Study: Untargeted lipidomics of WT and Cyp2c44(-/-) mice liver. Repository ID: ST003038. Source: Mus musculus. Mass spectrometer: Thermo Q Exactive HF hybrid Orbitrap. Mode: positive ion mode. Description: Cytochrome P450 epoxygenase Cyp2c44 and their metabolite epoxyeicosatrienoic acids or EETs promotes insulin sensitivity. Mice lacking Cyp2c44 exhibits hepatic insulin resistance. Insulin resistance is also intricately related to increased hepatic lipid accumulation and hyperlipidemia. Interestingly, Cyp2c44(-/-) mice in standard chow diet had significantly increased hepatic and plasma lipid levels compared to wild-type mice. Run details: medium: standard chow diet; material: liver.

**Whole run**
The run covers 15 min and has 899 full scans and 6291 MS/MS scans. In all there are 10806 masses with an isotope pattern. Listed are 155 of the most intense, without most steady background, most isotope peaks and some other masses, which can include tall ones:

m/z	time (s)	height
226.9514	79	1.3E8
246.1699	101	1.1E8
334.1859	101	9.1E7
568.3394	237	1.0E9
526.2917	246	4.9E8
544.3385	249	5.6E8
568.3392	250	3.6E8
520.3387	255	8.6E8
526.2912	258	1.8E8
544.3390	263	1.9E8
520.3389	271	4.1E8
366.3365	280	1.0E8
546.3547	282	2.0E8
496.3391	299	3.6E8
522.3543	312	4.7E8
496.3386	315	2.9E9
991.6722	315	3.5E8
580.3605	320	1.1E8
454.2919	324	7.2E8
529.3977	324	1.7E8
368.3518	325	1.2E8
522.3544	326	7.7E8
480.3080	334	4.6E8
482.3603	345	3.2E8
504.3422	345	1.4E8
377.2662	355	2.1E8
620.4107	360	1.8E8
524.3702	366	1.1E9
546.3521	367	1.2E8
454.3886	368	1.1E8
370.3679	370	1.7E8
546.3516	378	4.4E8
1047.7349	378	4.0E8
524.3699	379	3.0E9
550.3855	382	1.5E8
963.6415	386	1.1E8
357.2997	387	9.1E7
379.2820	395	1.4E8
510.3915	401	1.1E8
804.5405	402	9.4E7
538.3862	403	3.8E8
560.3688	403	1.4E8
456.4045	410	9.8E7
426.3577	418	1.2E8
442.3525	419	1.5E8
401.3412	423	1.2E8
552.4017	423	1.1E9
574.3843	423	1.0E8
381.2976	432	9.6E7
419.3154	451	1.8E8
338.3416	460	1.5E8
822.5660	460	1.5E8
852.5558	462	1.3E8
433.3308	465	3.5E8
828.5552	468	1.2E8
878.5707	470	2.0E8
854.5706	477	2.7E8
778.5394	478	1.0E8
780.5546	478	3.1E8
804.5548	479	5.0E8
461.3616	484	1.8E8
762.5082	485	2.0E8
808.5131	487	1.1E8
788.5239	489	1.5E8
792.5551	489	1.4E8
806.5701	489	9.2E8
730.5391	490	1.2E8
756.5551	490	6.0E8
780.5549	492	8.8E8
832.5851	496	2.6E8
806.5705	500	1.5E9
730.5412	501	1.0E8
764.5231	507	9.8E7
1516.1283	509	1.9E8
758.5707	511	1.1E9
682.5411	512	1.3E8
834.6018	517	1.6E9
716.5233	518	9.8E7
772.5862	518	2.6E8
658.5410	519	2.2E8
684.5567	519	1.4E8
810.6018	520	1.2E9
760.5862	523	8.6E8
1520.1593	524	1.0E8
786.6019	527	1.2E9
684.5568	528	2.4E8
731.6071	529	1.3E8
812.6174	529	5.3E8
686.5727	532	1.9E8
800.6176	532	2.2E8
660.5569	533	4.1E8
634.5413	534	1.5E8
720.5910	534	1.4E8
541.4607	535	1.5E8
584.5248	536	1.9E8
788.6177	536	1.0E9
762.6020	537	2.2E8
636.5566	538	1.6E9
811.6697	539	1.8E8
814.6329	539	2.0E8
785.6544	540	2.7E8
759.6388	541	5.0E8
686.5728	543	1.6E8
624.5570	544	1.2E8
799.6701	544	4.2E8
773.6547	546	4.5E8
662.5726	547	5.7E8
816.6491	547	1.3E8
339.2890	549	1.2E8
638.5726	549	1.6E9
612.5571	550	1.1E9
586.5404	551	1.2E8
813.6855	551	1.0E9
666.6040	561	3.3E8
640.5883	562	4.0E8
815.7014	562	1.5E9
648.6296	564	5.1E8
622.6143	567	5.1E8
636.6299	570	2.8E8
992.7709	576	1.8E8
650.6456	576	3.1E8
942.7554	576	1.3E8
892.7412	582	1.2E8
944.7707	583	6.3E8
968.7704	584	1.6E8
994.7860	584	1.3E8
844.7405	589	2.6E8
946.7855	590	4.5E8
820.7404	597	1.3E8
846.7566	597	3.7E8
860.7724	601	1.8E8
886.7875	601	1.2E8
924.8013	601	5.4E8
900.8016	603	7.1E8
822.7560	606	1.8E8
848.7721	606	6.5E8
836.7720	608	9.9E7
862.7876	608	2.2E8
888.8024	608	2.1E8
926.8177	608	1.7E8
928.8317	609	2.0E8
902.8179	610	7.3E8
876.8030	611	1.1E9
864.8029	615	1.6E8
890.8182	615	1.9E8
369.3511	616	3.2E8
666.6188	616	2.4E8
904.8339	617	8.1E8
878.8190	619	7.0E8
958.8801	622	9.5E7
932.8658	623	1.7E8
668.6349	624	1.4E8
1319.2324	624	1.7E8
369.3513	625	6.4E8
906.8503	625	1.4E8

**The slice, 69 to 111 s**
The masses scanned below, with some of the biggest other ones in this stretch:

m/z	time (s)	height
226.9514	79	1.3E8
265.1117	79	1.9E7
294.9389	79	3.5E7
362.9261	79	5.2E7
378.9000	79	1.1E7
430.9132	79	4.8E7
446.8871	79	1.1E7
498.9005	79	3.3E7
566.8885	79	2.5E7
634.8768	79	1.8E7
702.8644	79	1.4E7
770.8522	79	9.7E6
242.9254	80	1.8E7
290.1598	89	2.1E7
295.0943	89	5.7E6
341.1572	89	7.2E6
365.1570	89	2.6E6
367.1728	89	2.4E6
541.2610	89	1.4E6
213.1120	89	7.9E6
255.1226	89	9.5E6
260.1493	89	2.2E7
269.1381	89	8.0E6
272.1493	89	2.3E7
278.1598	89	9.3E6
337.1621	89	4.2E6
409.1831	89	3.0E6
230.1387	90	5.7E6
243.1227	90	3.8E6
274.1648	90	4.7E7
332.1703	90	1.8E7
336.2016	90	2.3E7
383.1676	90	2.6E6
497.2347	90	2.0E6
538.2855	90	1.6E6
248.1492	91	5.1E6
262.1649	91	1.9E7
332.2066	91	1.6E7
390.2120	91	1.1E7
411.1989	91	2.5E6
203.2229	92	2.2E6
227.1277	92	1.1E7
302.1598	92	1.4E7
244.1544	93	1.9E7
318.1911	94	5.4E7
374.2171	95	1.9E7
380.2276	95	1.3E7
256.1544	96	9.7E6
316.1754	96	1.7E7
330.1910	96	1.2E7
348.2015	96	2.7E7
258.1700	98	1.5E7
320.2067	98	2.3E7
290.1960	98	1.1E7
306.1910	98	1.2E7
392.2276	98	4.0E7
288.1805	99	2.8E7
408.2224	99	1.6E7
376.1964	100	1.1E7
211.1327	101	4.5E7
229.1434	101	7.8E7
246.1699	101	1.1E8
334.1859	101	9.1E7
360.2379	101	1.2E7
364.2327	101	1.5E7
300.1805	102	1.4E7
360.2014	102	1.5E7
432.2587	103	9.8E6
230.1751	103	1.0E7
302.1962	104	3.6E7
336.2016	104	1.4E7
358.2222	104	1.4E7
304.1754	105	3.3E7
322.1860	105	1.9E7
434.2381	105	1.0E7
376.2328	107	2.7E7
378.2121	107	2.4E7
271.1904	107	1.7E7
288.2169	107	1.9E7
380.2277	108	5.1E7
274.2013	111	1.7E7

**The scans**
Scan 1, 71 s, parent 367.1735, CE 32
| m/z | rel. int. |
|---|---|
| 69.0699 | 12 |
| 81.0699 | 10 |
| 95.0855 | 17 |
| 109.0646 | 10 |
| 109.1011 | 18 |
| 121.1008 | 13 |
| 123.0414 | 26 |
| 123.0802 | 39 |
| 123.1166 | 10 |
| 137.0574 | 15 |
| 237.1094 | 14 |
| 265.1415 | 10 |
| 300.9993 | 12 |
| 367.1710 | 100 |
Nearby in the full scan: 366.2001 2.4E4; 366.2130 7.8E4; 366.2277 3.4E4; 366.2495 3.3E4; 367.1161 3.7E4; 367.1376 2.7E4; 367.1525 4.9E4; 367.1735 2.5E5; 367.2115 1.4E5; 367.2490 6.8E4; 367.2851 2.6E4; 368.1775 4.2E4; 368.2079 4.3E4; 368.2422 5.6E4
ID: C17H28NaO7+; most likely C17H28O7 as [M+Na]+. No structure assigned. This scan alone may not settle the call. The spectrum may be mixed.

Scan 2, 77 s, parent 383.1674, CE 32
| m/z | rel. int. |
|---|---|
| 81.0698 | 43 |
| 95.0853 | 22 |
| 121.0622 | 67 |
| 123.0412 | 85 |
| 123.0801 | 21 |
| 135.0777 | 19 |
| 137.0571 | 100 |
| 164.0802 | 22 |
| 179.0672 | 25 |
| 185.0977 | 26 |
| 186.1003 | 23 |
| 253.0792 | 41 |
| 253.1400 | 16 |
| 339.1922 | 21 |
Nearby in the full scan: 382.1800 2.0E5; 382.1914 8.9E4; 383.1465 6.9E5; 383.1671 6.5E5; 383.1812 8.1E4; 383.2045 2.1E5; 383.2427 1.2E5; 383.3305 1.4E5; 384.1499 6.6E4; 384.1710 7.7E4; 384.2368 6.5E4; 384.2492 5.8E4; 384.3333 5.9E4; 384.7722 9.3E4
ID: Tentative composition C17H28NaO8+. This ion alone may not settle the call. The spectrum may be mixed.

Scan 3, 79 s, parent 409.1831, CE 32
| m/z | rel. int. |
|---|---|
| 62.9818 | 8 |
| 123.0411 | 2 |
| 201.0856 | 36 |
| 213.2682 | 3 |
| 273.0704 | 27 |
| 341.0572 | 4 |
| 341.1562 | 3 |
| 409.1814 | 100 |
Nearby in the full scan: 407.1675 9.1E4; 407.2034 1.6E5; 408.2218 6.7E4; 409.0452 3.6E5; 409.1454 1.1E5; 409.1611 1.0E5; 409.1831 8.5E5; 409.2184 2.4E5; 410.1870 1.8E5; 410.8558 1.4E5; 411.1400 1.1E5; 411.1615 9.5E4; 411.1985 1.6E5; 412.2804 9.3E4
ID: Composition C16H34KO9+; not identified further. This ion alone may not settle the call.

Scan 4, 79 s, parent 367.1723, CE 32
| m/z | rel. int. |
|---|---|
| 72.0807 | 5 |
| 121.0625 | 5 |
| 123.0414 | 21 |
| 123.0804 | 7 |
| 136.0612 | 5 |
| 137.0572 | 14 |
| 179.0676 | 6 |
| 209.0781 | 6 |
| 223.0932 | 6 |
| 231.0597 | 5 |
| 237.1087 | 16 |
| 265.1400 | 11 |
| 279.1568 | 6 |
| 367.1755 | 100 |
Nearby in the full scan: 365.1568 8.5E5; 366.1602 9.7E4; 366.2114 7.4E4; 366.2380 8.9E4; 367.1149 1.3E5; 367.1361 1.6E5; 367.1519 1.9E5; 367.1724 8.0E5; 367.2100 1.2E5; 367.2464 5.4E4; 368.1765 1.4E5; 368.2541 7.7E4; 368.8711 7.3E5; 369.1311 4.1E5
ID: Low-mass fragments fit 72.0807 C4H10N+.

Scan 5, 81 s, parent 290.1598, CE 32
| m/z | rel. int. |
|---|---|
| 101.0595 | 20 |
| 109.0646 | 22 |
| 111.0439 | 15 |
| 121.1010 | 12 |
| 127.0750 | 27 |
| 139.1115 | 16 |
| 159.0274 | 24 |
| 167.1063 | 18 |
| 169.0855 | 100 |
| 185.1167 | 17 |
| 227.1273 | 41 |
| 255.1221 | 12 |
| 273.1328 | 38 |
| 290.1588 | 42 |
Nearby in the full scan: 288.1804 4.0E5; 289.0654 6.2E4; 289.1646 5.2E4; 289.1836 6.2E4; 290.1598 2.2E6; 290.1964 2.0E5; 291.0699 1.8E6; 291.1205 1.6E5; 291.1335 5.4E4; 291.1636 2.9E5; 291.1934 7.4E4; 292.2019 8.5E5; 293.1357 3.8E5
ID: Composition C13H24NO6+; not identified further.

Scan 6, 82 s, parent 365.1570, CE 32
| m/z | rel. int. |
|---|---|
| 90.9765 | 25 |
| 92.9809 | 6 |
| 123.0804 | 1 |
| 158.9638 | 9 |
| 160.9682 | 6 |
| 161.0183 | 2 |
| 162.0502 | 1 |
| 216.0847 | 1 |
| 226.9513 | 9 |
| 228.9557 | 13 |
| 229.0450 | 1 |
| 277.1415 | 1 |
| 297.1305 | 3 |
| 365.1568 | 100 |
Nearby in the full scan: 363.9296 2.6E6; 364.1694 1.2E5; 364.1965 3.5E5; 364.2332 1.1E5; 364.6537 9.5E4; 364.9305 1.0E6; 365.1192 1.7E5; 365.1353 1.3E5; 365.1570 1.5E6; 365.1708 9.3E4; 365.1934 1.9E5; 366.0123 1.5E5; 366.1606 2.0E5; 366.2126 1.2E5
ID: Composition C14H30KO8+; not identified further. This ion alone may not settle the call. The spectrum may be mixed.

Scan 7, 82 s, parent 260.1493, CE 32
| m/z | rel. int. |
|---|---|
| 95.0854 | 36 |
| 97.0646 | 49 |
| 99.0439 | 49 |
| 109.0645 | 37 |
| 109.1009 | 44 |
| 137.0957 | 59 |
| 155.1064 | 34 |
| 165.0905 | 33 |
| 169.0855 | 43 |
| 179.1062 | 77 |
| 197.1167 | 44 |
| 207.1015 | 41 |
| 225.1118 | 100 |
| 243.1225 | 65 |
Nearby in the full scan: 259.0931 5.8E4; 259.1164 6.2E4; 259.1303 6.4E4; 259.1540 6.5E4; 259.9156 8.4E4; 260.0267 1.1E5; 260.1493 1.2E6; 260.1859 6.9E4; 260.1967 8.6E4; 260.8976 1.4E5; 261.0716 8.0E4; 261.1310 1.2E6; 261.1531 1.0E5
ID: Composition C12H22NO5+; not identified further.

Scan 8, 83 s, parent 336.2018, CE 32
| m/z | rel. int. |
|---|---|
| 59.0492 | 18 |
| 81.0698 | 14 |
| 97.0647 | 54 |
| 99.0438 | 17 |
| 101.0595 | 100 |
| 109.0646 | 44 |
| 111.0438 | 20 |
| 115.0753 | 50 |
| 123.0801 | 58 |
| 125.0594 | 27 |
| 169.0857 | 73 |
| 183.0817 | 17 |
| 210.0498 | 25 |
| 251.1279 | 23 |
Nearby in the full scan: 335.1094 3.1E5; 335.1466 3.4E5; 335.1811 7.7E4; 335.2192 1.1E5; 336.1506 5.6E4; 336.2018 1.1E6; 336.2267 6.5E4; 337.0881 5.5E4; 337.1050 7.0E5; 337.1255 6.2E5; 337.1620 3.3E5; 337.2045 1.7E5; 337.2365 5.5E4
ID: C15H30NO7+; most likely C15H26O7 as [M+NH4]+. No structure assigned.

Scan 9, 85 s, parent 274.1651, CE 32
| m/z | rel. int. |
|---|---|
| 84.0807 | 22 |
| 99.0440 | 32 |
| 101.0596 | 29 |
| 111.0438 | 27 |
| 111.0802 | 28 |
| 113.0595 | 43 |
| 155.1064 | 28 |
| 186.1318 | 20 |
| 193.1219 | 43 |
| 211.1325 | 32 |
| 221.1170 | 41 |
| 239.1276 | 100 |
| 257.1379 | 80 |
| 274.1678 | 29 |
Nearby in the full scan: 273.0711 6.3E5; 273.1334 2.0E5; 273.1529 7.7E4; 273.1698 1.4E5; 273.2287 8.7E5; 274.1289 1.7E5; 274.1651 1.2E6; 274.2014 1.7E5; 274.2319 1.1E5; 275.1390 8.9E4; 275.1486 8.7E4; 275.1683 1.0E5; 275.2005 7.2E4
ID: Composition C13H24NO5+; not identified further.

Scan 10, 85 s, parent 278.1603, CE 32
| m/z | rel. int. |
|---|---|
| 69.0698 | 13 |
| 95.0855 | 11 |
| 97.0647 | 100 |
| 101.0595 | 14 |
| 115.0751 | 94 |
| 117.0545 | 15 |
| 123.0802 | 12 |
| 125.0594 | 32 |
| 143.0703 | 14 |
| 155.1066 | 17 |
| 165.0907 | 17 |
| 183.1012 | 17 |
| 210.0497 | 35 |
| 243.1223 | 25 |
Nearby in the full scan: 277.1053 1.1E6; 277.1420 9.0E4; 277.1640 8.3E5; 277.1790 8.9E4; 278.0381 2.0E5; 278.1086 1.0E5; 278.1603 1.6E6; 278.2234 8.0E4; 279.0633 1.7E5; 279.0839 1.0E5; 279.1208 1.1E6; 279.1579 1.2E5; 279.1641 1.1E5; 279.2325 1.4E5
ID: Losses from the precursor: H2O + NH3 to 243.1223. Low-mass fragments fit 117.0545 C5H9O3+, 95.0855 C7H11+, 69.0698 C5H9+.

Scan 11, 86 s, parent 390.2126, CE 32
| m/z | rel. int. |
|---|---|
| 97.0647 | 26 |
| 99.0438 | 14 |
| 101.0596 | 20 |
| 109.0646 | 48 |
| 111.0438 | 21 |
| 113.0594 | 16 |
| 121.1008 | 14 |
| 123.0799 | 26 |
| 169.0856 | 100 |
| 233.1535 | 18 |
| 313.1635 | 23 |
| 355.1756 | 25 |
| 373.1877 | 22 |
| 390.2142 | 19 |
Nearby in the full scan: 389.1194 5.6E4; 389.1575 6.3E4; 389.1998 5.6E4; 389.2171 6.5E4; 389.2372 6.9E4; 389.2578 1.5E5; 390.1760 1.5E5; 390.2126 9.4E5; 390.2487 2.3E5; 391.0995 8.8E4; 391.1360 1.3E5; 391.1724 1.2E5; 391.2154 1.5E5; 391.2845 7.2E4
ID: Fragment formulas: 169.0856 C9H13O3+, 109.0646 C7H9O+, 97.0647 C6H9O+. Composition C18H32NO8+; not identified further.

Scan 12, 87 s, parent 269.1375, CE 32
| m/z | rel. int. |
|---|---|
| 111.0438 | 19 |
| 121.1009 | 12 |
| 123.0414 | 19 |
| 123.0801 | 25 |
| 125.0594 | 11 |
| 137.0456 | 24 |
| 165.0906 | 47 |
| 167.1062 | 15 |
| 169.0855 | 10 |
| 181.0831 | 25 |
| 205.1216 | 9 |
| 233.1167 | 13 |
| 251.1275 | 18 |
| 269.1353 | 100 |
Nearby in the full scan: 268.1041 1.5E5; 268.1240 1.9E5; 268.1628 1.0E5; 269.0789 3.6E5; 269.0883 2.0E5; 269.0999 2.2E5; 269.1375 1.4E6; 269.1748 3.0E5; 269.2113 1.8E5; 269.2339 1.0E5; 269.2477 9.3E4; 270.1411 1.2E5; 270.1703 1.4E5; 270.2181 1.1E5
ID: Losses from the precursor: H2O to 251.1275. The spectrum may be mixed.

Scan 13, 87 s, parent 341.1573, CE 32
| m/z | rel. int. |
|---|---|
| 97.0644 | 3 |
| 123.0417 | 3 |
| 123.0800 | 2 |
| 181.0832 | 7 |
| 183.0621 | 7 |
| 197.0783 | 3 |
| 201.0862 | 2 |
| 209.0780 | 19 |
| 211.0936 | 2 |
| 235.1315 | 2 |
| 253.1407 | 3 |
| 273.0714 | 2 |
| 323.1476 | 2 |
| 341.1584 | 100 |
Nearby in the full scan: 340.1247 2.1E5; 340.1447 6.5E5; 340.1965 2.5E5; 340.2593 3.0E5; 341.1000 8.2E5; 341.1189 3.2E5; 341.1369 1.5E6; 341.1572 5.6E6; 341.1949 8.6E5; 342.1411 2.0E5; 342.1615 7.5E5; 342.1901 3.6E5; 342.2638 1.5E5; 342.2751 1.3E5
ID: Comes out with scan 8, and together they fit one molecule, C15H26O7, as [M+NH4]+ there and [M+Na]+ here. The ion is then C15H26NaO7+.

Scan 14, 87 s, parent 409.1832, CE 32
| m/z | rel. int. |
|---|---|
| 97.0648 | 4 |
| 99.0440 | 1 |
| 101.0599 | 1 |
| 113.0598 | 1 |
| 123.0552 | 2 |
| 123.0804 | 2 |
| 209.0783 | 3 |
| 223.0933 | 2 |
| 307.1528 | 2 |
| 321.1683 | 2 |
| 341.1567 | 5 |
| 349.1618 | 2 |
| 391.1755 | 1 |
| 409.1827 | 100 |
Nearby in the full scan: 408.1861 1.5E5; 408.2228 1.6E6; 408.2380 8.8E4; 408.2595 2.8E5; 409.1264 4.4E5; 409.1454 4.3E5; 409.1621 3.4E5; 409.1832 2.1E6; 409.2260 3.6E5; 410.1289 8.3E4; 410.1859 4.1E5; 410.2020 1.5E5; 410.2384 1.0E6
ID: Losses from the precursor: C2H4O2 to 349.1618. Tentative composition C19H30NaO8+.

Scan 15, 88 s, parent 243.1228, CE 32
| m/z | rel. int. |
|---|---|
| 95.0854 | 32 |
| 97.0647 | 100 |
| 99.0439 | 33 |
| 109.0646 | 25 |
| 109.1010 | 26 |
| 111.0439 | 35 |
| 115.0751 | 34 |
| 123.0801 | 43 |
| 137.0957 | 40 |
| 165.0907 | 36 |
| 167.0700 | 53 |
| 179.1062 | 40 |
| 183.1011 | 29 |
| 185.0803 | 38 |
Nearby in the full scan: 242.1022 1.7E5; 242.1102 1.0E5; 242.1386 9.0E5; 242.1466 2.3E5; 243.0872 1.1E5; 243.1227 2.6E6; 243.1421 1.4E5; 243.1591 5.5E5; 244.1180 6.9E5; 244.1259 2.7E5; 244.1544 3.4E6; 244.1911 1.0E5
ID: Elutes with scan 7, which has this ion among its fragments, so it may be a piece broken off in the ion source. Going by this scan only: Composition C12H19O5+; not identified further.

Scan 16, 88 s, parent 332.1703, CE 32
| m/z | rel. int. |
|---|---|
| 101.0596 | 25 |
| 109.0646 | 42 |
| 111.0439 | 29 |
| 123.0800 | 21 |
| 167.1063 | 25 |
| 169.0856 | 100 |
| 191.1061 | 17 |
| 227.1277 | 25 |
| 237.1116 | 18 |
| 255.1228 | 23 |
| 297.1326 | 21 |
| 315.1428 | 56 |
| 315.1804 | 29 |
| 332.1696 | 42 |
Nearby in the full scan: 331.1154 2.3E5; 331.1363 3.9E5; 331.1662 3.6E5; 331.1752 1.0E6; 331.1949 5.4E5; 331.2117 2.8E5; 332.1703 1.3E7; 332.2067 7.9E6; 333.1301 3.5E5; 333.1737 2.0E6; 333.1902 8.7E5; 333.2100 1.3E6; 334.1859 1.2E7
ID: C15H26NO7+; most likely C15H22O7 as [M+NH4]+. No structure assigned.

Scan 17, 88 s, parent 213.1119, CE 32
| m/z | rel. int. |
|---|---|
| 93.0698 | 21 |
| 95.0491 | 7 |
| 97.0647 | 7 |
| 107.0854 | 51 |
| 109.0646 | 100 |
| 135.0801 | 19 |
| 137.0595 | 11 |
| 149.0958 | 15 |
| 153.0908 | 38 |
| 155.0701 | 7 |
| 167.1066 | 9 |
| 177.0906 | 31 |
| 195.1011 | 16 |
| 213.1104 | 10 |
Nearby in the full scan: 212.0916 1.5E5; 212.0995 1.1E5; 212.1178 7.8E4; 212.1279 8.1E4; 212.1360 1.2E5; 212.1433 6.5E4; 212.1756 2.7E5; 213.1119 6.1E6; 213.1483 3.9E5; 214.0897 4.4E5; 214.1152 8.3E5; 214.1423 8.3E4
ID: Assigned ions: 153.0908 C9H13O2+, 109.0646 C7H9O+, 107.0854 C8H11+. Composition C11H17O4+; not identified further.

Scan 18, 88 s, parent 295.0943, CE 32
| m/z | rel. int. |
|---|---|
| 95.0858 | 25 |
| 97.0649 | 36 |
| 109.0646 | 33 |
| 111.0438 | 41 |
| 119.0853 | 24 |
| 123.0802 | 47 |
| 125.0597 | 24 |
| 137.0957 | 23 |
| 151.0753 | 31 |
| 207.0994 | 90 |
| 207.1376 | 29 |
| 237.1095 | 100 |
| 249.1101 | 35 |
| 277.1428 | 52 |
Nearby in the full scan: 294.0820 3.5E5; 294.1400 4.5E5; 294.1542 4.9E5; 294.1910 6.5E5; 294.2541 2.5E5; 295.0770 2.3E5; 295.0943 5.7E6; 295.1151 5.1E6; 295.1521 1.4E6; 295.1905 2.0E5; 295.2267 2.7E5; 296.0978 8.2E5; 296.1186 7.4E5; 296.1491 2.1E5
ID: C13H20KO5+; most likely C13H20O5 as [M+K]+. No structure assigned. This ion alone may not settle the call. The spectrum may be mixed.

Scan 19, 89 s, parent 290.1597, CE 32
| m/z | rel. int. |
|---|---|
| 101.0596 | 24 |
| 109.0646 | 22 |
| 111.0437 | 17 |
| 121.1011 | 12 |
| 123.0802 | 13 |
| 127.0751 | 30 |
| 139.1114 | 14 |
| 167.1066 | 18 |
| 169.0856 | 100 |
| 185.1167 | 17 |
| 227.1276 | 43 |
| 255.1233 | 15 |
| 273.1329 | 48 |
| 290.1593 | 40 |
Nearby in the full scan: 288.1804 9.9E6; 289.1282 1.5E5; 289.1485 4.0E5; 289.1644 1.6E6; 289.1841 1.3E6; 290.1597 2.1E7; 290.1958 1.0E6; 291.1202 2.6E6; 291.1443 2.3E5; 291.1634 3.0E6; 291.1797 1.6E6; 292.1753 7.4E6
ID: Composition C13H24NO6+; not identified further.

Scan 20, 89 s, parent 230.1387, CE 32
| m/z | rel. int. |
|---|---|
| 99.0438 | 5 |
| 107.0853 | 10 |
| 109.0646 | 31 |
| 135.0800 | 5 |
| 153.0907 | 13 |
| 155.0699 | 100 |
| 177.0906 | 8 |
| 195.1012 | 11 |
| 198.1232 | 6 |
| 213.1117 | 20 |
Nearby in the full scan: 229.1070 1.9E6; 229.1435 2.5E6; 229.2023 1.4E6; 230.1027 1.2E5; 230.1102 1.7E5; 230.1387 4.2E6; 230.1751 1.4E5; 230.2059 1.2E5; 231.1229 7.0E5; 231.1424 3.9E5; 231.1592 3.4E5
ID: Assigned product ions: 213.1117 C11H17O4+, 195.1012 C11H15O3+, 155.0699 C8H11O3+, 153.0907 C9H13O2+, 109.0646 C7H9O+, 107.0853 C8H11+. Composition C11H20NO4+; not identified further.

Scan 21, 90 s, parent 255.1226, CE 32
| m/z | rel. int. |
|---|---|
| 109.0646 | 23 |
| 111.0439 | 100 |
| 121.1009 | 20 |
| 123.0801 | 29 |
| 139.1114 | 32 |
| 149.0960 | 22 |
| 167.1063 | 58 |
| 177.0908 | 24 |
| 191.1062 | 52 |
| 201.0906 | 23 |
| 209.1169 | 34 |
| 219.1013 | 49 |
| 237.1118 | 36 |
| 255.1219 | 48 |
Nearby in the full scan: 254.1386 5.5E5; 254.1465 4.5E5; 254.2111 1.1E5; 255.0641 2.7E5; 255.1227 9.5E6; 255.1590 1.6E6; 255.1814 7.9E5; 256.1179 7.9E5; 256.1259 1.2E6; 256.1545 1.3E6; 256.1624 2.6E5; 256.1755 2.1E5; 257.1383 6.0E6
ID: Elutes with scan 5, which has this ion among its fragments, so it may be a piece formed before the scan. Without that clue: Assigned ions: 191.1062 C12H15O2+, 167.1063 C10H15O2+, 111.0439 C6H7O2+. Composition C13H19O5+; not identified further.

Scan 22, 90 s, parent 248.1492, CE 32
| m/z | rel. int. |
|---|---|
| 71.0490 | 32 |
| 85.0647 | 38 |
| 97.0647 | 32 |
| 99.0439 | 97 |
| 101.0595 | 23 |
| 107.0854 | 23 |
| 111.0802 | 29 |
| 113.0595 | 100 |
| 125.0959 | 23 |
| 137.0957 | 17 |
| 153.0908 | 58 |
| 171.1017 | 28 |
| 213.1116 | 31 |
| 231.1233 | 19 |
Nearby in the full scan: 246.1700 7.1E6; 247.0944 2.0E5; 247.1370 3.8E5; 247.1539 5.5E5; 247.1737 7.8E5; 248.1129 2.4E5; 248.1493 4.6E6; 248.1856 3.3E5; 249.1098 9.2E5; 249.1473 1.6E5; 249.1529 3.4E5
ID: Composition C11H22NO5+; not identified further. This ion alone may not settle the call.

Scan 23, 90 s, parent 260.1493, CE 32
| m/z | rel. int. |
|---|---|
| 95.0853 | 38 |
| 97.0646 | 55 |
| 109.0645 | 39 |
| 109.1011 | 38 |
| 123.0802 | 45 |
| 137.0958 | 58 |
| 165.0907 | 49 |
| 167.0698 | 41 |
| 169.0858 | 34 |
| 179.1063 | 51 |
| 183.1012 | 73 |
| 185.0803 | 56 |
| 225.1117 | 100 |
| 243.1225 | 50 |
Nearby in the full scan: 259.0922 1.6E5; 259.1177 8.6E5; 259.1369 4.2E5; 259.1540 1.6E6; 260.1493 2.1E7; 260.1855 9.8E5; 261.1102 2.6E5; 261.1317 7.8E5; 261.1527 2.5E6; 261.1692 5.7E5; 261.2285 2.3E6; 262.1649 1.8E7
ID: Composition C12H22NO5+; not identified further.

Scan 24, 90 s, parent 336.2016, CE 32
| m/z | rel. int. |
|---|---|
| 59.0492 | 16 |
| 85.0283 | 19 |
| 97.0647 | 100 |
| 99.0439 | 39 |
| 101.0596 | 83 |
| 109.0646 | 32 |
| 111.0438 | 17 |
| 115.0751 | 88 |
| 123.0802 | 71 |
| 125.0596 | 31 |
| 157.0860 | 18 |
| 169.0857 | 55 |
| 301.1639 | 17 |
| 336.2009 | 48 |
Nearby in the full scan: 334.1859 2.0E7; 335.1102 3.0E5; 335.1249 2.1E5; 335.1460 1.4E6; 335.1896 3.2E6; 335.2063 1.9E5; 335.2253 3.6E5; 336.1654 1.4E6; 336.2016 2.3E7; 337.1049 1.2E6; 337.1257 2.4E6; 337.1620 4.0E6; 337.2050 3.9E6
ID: C15H30NO7+; most likely C15H26O7 as [M+NH4]+. No structure assigned.

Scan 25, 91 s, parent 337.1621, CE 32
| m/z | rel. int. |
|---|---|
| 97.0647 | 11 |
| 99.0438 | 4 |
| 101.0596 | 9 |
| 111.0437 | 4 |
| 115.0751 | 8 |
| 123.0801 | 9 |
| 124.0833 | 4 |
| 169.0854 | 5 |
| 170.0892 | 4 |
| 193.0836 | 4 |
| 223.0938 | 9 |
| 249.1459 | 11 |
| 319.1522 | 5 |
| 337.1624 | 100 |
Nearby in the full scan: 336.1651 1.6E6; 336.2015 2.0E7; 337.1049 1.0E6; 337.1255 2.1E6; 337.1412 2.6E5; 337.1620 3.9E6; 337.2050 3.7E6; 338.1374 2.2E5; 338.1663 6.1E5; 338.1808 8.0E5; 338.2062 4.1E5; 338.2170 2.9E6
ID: Losses from the precursor: H2O to 319.1522. Tentative composition C16H26NaO6+. The spectrum may be mixed.

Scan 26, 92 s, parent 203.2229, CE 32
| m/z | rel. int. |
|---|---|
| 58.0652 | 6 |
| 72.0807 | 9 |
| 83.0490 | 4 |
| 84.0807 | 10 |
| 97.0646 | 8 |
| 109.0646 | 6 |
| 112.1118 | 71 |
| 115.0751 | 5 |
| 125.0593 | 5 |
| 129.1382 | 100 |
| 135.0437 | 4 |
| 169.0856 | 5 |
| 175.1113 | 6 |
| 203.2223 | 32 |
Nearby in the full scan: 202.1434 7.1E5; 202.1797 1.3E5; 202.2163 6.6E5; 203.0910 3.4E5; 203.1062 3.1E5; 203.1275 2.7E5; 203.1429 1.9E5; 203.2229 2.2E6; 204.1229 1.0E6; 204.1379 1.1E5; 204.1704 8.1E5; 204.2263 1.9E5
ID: [M+H]+ of C10H26N4; best candidate, uncertain: Spermine, NCCCNCCCCNCCCN. Likely class: Organonitrogen compounds. This scan alone may not settle the call.
Chance of each structure for C10H26N4 [M+H]+: Spermine, NCCCNCCCCNCCCN 51% | other 49%

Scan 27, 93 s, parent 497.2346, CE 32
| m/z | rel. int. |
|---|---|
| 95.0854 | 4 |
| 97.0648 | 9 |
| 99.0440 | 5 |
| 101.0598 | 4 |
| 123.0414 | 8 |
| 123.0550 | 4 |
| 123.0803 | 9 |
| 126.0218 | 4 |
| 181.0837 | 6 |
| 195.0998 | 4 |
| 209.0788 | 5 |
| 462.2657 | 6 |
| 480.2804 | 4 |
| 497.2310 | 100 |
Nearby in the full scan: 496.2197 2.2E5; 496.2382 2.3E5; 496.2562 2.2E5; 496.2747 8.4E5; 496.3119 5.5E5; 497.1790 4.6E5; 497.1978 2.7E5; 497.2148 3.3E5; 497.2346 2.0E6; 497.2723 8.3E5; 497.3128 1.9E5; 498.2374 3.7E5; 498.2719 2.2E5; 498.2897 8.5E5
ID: Low-mass fragments fit 101.0598 C5H9O2+, 95.0854 C7H11+. The spectrum may be mixed.

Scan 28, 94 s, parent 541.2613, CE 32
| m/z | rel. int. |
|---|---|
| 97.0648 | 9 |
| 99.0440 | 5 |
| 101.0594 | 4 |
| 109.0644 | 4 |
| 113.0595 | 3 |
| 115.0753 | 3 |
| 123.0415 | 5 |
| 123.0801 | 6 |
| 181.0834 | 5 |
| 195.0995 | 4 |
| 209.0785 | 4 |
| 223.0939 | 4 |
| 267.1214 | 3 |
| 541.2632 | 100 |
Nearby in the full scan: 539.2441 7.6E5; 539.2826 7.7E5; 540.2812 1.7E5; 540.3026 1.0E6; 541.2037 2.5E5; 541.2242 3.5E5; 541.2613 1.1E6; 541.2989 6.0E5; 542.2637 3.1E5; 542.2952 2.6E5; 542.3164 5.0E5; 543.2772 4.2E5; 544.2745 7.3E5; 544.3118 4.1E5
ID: Unknown. The spectrum may be mixed.

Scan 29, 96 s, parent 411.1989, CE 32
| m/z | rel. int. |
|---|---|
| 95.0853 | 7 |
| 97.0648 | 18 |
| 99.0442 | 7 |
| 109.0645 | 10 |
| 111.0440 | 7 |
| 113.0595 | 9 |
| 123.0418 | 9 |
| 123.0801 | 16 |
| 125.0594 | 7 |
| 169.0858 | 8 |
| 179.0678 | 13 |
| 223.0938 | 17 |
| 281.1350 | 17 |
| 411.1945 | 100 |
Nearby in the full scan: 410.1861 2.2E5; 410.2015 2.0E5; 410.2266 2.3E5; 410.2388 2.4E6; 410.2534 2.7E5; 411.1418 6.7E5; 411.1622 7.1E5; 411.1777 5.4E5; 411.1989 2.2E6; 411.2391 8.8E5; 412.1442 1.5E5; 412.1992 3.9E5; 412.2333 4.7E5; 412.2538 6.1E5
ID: Low-mass fragments fit 99.0442 C5H7O2+, 95.0853 C7H11+. The spectrum may be mixed.

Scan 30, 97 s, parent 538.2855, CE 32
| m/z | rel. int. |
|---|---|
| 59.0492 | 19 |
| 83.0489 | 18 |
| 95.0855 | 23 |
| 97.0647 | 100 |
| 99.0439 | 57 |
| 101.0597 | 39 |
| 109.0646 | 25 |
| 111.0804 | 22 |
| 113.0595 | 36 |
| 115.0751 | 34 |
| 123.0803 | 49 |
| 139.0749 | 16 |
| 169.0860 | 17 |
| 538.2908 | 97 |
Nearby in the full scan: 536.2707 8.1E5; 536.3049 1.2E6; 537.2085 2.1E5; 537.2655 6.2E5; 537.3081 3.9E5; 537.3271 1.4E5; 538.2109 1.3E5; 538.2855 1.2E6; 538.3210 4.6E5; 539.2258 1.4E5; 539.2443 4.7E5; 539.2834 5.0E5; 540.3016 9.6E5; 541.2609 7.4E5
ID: Low-mass fragments fit 95.0855 C7H11+, 59.0492 C3H7O+. Candidate ion formulas, none certain: C24H44NO12+ 0.46.

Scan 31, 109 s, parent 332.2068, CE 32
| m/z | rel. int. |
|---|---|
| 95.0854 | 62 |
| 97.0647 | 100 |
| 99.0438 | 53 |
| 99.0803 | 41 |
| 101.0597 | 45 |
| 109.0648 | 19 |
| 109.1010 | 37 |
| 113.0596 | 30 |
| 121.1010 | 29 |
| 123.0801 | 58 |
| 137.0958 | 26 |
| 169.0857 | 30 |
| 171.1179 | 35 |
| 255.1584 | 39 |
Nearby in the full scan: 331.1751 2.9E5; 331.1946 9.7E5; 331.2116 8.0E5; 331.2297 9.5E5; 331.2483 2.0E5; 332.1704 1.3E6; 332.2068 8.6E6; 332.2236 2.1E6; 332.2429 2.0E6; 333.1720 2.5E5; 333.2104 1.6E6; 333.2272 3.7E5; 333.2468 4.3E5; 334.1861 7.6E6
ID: Fragments: 255.1584 C14H23O4+, 101.0597 C5H9O2+, 99.0803 C6H11O+, 99.0438 C5H7O2+, 97.0647 C6H9O+, 95.0854 C7H11+. Composition C16H30NO6+; not identified further.

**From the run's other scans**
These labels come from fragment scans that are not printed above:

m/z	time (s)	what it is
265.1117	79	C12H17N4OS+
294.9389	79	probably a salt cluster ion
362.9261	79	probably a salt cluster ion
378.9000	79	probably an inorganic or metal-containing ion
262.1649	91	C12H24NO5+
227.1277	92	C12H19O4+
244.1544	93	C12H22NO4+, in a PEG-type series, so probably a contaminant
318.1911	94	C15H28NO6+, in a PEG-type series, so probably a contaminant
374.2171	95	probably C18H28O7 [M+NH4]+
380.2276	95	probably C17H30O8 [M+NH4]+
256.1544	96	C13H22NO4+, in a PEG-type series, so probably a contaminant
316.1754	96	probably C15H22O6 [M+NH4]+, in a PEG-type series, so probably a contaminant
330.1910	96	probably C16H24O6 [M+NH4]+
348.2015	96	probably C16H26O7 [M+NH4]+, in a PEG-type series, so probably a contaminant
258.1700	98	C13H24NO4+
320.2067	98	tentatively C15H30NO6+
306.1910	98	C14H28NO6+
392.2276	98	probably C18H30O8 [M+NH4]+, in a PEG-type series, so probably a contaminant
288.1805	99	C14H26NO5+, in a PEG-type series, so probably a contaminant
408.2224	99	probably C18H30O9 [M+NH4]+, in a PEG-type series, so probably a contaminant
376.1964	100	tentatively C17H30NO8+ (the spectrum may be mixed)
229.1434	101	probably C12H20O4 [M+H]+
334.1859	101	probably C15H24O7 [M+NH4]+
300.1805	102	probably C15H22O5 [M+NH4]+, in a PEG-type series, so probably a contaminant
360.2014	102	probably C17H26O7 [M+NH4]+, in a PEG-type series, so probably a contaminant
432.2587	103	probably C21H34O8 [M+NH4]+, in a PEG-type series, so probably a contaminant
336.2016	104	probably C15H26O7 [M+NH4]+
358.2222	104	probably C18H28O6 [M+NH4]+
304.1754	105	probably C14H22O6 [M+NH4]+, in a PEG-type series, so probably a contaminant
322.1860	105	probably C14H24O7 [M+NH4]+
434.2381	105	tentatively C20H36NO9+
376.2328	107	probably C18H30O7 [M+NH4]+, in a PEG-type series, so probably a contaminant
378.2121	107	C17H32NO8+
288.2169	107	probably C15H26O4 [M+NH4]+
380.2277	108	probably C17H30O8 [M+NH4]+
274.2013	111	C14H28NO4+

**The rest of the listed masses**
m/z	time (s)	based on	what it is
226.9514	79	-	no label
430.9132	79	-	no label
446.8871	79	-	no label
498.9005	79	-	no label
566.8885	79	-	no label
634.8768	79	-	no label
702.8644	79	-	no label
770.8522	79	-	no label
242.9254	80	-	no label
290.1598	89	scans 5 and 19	C13H24NO6+
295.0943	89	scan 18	probably C13H20O5 [M+K]+ (the spectrum may be mixed)
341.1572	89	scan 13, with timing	probably [M+Na]+ of the molecule that gives 336.2016 (C15H26O7)
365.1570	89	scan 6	probably C14H30KO8+ (the spectrum may be mixed)
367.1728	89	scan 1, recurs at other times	probably C17H28O7 [M+Na]+ (the spectrum may be mixed) (perhaps background, or a peak's tail)
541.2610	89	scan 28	no label
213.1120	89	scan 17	C11H17O4+
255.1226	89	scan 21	C13H19O5+
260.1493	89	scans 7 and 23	C12H22NO5+, in a PEG-type series, so probably a contaminant
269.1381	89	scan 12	no label
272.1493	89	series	probably a PEG-type polymer or detergent, one of a series with steps of C2H4O
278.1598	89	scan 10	no label
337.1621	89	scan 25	tentatively C16H26NaO6+ (the spectrum may be mixed)
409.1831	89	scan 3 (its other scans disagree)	probably C16H34KO9+
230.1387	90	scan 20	C11H20NO4+, in a PEG-type series, so probably a contaminant
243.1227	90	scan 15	C12H19O5+
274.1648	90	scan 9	C13H24NO5+, in a PEG-type series, so probably a contaminant
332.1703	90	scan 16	probably C15H22O7 [M+NH4]+
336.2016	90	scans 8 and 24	probably C15H26O7 [M+NH4]+
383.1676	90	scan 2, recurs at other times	tentatively C17H28NaO8+ (the spectrum may be mixed) (perhaps background, or a peak's tail)
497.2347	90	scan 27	no label
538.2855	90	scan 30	no label
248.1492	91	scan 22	probably C11H22NO5+
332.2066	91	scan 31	C16H30NO6+, in a PEG-type series, so probably a contaminant
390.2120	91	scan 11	C18H32NO8+
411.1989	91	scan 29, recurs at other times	no label (perhaps background, or a peak's tail)
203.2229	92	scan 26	tentatively Spermine, C10H26N4 [M+H]+
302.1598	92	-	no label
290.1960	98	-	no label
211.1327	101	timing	probably [M+H-H2O]+ of the molecule that gives 229.1434 (C12H20O4)
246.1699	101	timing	probably [M+NH4]+ of the molecule that gives 229.1434 (C12H20O4)
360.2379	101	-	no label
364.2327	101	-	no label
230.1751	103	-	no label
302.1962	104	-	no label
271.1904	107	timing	probably [M+H]+ of the molecule that gives 288.2169 (C15H26O4)

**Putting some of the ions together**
- At 90 s, 2 masses probably come from one molecule, C15H26O7: 336.2016 [M+NH4]+ and 341.1572 [M+Na]+.
- At 101 s, 3 masses probably come from one molecule, C12H20O4: 229.1434 [M+H]+, 246.1699 [M+NH4]+ and 211.1327 [M+H-H2O]+.
- At 107 s, 2 masses probably come from one molecule, C15H26O4: 288.2169 [M+NH4]+ and 271.1904 [M+H]+.